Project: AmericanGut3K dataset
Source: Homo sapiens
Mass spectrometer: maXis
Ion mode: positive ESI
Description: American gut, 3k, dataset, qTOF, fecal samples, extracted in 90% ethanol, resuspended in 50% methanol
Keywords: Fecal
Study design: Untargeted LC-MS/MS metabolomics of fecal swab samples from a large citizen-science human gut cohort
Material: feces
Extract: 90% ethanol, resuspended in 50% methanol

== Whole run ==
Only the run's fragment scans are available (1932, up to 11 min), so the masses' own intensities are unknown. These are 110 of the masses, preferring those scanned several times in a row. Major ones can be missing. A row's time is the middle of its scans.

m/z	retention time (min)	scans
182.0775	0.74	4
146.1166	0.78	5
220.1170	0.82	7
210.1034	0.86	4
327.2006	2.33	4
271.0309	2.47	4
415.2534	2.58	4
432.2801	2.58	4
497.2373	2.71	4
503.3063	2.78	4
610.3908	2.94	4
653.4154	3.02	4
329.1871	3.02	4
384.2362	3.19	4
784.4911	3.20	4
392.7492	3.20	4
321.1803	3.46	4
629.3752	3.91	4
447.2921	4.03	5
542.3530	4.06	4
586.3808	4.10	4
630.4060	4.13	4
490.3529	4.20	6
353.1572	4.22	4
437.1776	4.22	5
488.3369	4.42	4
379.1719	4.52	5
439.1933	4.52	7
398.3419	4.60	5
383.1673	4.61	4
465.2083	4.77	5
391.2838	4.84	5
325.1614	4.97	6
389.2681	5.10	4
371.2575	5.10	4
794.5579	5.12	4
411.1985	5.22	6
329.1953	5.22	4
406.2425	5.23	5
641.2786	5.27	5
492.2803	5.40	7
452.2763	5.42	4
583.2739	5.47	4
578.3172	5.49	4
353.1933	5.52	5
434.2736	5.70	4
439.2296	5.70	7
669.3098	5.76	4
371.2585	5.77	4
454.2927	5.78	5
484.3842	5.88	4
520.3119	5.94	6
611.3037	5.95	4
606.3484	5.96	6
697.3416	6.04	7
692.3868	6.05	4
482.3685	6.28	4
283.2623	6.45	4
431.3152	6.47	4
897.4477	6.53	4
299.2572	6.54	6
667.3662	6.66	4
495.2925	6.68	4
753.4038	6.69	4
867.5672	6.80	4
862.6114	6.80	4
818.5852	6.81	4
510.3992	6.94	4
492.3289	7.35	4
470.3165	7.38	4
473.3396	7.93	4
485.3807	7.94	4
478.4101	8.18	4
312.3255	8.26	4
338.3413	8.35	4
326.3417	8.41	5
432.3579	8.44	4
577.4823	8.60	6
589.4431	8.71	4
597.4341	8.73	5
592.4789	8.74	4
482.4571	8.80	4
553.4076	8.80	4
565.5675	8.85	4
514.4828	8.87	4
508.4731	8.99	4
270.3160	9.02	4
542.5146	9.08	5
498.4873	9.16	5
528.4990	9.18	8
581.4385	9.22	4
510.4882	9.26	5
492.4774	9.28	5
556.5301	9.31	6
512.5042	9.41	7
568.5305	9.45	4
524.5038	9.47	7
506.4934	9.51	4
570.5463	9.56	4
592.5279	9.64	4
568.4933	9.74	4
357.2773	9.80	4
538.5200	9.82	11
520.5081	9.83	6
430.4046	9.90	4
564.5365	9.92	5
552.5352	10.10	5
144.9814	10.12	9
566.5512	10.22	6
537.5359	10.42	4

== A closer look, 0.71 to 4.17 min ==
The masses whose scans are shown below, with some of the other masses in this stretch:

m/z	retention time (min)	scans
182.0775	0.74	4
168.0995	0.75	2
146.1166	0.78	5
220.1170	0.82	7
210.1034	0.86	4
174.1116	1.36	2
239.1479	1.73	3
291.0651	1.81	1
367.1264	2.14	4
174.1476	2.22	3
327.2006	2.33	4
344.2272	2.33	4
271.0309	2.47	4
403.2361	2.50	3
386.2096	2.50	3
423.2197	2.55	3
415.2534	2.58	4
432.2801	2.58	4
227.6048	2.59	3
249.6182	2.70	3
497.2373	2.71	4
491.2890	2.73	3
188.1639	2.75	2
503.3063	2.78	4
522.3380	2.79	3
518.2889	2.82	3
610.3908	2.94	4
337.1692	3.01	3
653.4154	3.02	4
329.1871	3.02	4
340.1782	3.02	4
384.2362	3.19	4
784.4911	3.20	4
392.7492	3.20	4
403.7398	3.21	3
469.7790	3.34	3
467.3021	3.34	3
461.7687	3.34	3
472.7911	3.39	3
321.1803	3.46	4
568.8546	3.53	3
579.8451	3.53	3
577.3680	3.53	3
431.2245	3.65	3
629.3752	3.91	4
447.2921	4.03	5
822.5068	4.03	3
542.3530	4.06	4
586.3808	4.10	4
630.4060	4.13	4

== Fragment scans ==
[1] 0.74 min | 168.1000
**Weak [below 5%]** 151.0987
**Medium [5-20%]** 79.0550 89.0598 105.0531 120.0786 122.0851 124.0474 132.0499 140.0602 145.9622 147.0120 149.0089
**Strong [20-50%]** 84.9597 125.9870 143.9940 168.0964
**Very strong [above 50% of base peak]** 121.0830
Tentative composition C7H15NNaO2+. This ion alone may not settle the call. Some main peaks are unassigned, so the spectrum may be mixed.

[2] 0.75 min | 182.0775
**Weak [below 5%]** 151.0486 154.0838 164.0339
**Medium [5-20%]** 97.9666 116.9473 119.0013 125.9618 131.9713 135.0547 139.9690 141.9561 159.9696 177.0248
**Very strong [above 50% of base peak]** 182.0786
Tentative composition C7H13NNaO3+. This scan alone may not settle the call.

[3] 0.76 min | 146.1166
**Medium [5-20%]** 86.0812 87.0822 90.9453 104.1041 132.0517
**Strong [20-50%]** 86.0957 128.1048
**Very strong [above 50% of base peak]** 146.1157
Ion formula C7H16NO2+; adduct and structure open. This scan alone may not settle the call.

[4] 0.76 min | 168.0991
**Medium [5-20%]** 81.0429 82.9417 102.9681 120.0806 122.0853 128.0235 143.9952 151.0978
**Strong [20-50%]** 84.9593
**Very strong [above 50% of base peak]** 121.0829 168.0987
Tentative composition C7H15NNaO2+. This ion alone may not settle the call. Some main peaks are unassigned, so the spectrum may be mixed.

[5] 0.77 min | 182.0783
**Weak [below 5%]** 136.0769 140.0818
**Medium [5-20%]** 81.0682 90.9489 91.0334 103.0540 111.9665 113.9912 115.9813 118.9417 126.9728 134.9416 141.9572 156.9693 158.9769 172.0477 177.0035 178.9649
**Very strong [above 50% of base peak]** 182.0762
Tentative composition C7H13NNaO3+. This scan alone may not settle the call.

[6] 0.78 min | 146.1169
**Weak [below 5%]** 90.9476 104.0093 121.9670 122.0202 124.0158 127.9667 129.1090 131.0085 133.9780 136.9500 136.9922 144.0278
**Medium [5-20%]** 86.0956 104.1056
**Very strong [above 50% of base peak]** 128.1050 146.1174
Tentative composition C7H16NO2+. This scan alone may not settle the call. Confidence 0.89.
Peak assignments: 86.0956 = C5H12N+ loss of C2H4O2; 104.1056 = C5H14NO+ loss of C2H2O; 128.1050 = C7H14NO+ loss of H2O; 146.1174 = C7H16NO2+ precursor

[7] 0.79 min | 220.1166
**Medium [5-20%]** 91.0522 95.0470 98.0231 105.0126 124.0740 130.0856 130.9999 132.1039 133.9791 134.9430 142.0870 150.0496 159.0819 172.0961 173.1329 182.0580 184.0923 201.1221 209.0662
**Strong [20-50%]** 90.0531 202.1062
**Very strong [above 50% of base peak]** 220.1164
Tentative composition C9H18NO5+.

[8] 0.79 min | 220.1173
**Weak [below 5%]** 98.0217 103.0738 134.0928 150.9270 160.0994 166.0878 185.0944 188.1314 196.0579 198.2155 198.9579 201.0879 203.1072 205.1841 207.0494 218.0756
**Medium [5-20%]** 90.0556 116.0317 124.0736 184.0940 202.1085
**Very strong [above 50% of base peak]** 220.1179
Ion formula C9H18NO5+; adduct and structure open. This scan alone may not settle the call.

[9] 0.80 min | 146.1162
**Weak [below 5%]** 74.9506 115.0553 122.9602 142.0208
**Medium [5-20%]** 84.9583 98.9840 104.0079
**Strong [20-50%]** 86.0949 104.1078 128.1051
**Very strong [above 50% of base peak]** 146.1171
Mass differences fit H2O to 128.1051, C2H4O2 to 86.0949. Low-mass fragments fit 86.0949 C5H12N+. Commonly read as 86.0949 (leucine or isoleucine immonium), though other structures fit.

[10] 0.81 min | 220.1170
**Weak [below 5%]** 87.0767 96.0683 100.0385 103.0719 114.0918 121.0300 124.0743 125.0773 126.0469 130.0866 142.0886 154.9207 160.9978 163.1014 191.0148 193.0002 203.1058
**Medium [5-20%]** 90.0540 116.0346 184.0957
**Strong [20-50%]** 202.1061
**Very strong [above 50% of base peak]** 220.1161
Likely pantothenic acid, CC(C)(CO)C(O)C(=O)NCCC(=O)O (C9H17NO5, [M+H]+). Confidence 0.85. Likely class: Organooxygen compounds. This scan alone may not settle the call.
Chance of each structure for C9H17NO5 [M+H]+: pantothenic acid, CC(C)(CO)C(O)C(=O)NCCC(=O)O (0.85); other (0.15)
Peak assignments: 90.0540 = C3H8NO2+; 100.0385 = C4H6NO2+; 124.0743 = C7H10NO+; 184.0957 = C9H14NO3+ loss of 2 H2O; 202.1061 = C9H16NO4+ loss of H2O; 220.1161 = C9H18NO5+ precursor

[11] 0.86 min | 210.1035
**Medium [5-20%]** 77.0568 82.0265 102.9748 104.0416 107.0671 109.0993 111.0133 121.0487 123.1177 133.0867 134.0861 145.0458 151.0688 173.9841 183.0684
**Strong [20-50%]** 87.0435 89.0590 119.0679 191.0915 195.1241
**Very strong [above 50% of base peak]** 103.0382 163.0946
Unknown.

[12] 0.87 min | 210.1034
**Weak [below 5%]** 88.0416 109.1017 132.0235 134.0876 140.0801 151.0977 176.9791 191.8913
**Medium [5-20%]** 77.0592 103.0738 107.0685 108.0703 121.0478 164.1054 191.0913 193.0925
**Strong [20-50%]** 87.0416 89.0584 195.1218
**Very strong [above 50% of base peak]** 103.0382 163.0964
No annotation.

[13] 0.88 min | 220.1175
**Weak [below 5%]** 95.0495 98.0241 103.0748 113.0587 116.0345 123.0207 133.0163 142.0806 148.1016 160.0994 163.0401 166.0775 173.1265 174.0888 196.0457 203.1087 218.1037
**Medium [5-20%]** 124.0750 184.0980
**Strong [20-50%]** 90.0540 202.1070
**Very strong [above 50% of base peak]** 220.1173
Likely pantothenic acid, CC(C)(CO)C(O)C(=O)NCCC(=O)O (C9H17NO5, [M+H]+). Confidence 0.87. Likely class: Organooxygen compounds. This scan alone may not settle the call.
Chance of each structure for C9H17NO5 [M+H]+: pantothenic acid, CC(C)(CO)C(O)C(=O)NCCC(=O)O (0.87); other (0.13)
Peak assignments: 90.0540 = C3H8NO2+; 103.0748 = C5H11O2+; 113.0587 = C6H9O2+; 124.0750 = C7H10NO+; 202.1070 = C9H16NO4+ loss of H2O; 220.1173 = C9H18NO5+ precursor

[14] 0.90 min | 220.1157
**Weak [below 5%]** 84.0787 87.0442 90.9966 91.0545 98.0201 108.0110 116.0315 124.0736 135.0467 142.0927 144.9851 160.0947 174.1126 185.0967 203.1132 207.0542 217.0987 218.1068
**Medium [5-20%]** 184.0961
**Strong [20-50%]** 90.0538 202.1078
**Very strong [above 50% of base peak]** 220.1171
Low-mass fragments fit 90.0538 C3H8NO2+.

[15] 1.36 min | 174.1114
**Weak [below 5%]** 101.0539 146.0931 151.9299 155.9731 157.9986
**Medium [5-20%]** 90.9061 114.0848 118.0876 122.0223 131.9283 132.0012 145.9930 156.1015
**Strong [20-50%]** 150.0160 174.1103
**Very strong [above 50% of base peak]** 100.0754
Likely formula C8H15NO3 ([M+H]+, ion C8H16NO3+). This scan alone may not settle the call. Confidence 0.78.
Peak assignments: 100.0754 = C5H10NO+ loss of C3H6O2; 156.1015 = C8H14NO2+ loss of H2O; 174.1103 = C8H16NO3+ precursor

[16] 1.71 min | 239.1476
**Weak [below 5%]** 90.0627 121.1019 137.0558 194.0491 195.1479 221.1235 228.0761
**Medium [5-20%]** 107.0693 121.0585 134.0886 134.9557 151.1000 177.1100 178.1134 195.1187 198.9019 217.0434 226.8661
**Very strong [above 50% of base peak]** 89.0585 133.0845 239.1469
Likely pentaethylene glycol, OCCOCCOCCOCCOCCO (C10H22O6, [M+H]+). Confidence 0.86. Likely class: Organooxygen compounds. This scan alone may not settle the call.
Chance of each structure for C10H22O6 [M+H]+: pentaethylene glycol, OCCOCCOCCOCCOCCO (0.86); other (0.14)
Peak assignments: 89.0585 = C4H9O2+; 107.0693 = C4H11O3+; 133.0845 = C6H13O3+; 177.1100 = C8H17O4+ loss of C2H6O2; 239.1469 = C10H23O6+ precursor

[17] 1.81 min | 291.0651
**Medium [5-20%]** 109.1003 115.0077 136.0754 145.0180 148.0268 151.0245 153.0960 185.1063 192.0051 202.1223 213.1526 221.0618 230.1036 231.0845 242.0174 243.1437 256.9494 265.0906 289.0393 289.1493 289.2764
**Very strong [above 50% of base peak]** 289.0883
Low-mass fragments fit 136.0754 C8H10NO+, 109.1003 C8H13+.

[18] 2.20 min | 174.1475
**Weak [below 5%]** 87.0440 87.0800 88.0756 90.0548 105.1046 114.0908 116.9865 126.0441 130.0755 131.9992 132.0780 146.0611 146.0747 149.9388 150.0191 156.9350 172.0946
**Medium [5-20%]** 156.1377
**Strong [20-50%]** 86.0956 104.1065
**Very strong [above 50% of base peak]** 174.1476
Low-mass fragments fit 156.1377 C9H18NO+, 104.1065 C5H14NO+, 90.0548 C3H8NO2+, 88.0756 C4H10NO+, 87.0800 C5H11O+, 87.0440 C4H7O2+, 86.0956 C5H12N+. Commonly read as 104.1065 (choline), 86.0956 (leucine or isoleucine immonium), though other structures fit.

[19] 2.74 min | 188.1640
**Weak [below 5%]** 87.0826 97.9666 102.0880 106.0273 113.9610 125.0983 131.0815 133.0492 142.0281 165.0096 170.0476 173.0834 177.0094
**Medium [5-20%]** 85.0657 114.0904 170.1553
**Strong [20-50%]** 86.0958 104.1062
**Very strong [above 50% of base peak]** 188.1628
Tentative composition C10H22NO2+. This scan alone may not settle the call. Confidence 0.77.
Peak assignments: 86.0958 = C5H12N+; 104.1062 = C5H14NO+ loss of C5H8O; 114.0904 = C6H12NO+ loss of C4H10O; 188.1628 = C10H22NO2+ precursor

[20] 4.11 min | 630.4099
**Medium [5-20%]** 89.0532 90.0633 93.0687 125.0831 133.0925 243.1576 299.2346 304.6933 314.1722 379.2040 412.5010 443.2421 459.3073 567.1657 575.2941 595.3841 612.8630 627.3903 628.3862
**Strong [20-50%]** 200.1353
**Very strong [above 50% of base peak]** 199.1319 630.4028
Tentative composition C29H60NO13+. This scan alone may not settle the call. Confidence 0.55.
Peak assignments: 93.0687 = C7H9+; 199.1319 = C11H19O3+; 243.1576 = C13H23O4+; 299.2346 = C21H31O+; 314.1722 = C19H24NO3+; 630.4028 = C29H60NO13+ precursor

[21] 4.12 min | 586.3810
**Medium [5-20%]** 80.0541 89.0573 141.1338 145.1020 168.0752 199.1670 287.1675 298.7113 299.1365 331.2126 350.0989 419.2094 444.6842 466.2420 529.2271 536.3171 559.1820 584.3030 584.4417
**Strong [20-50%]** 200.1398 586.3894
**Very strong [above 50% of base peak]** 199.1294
Tentative composition C27H56NO12+. This scan alone may not settle the call. Some main peaks are unassigned, so the spectrum may be mixed.

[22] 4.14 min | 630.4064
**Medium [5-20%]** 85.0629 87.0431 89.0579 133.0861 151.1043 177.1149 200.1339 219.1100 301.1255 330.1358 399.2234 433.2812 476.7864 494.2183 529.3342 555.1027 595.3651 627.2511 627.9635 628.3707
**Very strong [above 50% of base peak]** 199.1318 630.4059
Mass differences fit H2O + NH3 to 595.3651. Low-mass fragments fit 87.0431 C4H7O2+.

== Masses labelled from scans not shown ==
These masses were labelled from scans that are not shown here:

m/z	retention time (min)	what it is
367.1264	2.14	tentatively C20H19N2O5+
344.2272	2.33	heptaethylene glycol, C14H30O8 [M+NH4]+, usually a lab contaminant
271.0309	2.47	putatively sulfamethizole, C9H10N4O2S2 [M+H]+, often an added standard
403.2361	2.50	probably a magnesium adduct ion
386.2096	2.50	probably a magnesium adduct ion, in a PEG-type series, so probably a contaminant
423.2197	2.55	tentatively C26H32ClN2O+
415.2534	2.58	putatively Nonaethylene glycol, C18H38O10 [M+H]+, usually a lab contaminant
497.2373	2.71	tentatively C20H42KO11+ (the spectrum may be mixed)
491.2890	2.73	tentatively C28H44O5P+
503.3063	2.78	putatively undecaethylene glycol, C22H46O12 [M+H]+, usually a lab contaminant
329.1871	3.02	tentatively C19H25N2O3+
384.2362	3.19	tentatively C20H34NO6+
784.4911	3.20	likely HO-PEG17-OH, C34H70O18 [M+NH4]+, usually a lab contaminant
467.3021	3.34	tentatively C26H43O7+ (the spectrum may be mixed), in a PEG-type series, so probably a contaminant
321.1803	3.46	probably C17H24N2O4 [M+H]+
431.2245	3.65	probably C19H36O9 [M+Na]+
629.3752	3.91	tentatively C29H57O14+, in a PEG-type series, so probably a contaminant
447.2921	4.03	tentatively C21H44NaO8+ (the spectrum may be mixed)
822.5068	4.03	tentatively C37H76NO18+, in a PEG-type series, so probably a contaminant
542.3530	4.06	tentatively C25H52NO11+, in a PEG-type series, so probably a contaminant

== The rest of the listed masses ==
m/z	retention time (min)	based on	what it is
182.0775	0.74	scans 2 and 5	tentatively C7H13NNaO3+
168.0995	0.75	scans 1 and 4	tentatively C7H15NNaO2+ (the spectrum may be mixed)
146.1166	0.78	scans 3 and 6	probably C7H16NO2+
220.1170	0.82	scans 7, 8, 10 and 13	likely pantothenic acid, C9H17NO5 [M+H]+
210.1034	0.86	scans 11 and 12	unlabelled
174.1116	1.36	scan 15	probably C8H15NO3 [M+H]+
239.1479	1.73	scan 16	likely pentaethylene glycol, C10H22O6 [M+H]+, usually a lab contaminant
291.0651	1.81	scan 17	unlabelled
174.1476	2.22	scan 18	unlabelled
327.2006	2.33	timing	probably [M+H]+ of the molecule that gives 344.2272 (heptaethylene glycol), usually a lab contaminant
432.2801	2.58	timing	probably [M+NH4]+ of the molecule that gives 415.2534 (putatively Nonaethylene glycol), usually a lab contaminant
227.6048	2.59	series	likely a PEG-type polymer or detergent, one of a series 44.026 Da apart in neutral mass
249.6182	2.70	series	likely a PEG-type polymer or detergent, one of a series 44.026 Da apart in neutral mass
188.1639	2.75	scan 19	tentatively C10H22NO2+
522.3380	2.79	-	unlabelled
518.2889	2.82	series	likely a PEG-type polymer or detergent, one of a series 44.026 Da apart in neutral mass
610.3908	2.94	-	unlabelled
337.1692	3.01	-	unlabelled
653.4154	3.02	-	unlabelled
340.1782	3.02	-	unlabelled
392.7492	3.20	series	likely a PEG-type polymer or detergent, one of a series 44.026 Da apart in neutral mass
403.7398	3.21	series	likely a PEG-type polymer or detergent, one of a series 44.026 Da apart in neutral mass
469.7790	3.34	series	likely a PEG-type polymer or detergent, one of a series 44.026 Da apart in neutral mass
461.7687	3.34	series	likely a PEG-type polymer or detergent, one of a series 44.026 Da apart in neutral mass
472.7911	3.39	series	likely a PEG-type polymer or detergent, one of a series 44.026 Da apart in neutral mass
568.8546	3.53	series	likely a PEG-type polymer or detergent, one of a series 44.026 Da apart in neutral mass
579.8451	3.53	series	likely a PEG-type polymer or detergent, one of a series 44.026 Da apart in neutral mass
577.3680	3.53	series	likely a PEG-type polymer or detergent, one of a series 44.026 Da apart in neutral mass
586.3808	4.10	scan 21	tentatively C27H56NO12+ (the spectrum may be mixed), in a PEG-type series, so probably a contaminant
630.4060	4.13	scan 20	tentatively C29H60NO13+, in a PEG-type series, so probably a contaminant

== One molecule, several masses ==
- At 2.33 min, 2 masses probably come from one molecule, heptaethylene glycol (C14H30O8), usually a lab contaminant: 344.2272 [M+NH4]+ and 327.2006 [M+H]+.
- At 2.58 min, 2 masses probably come from one molecule, putatively Nonaethylene glycol (C18H38O10), usually a lab contaminant: 415.2534 [M+H]+ and 432.2801 [M+NH4]+.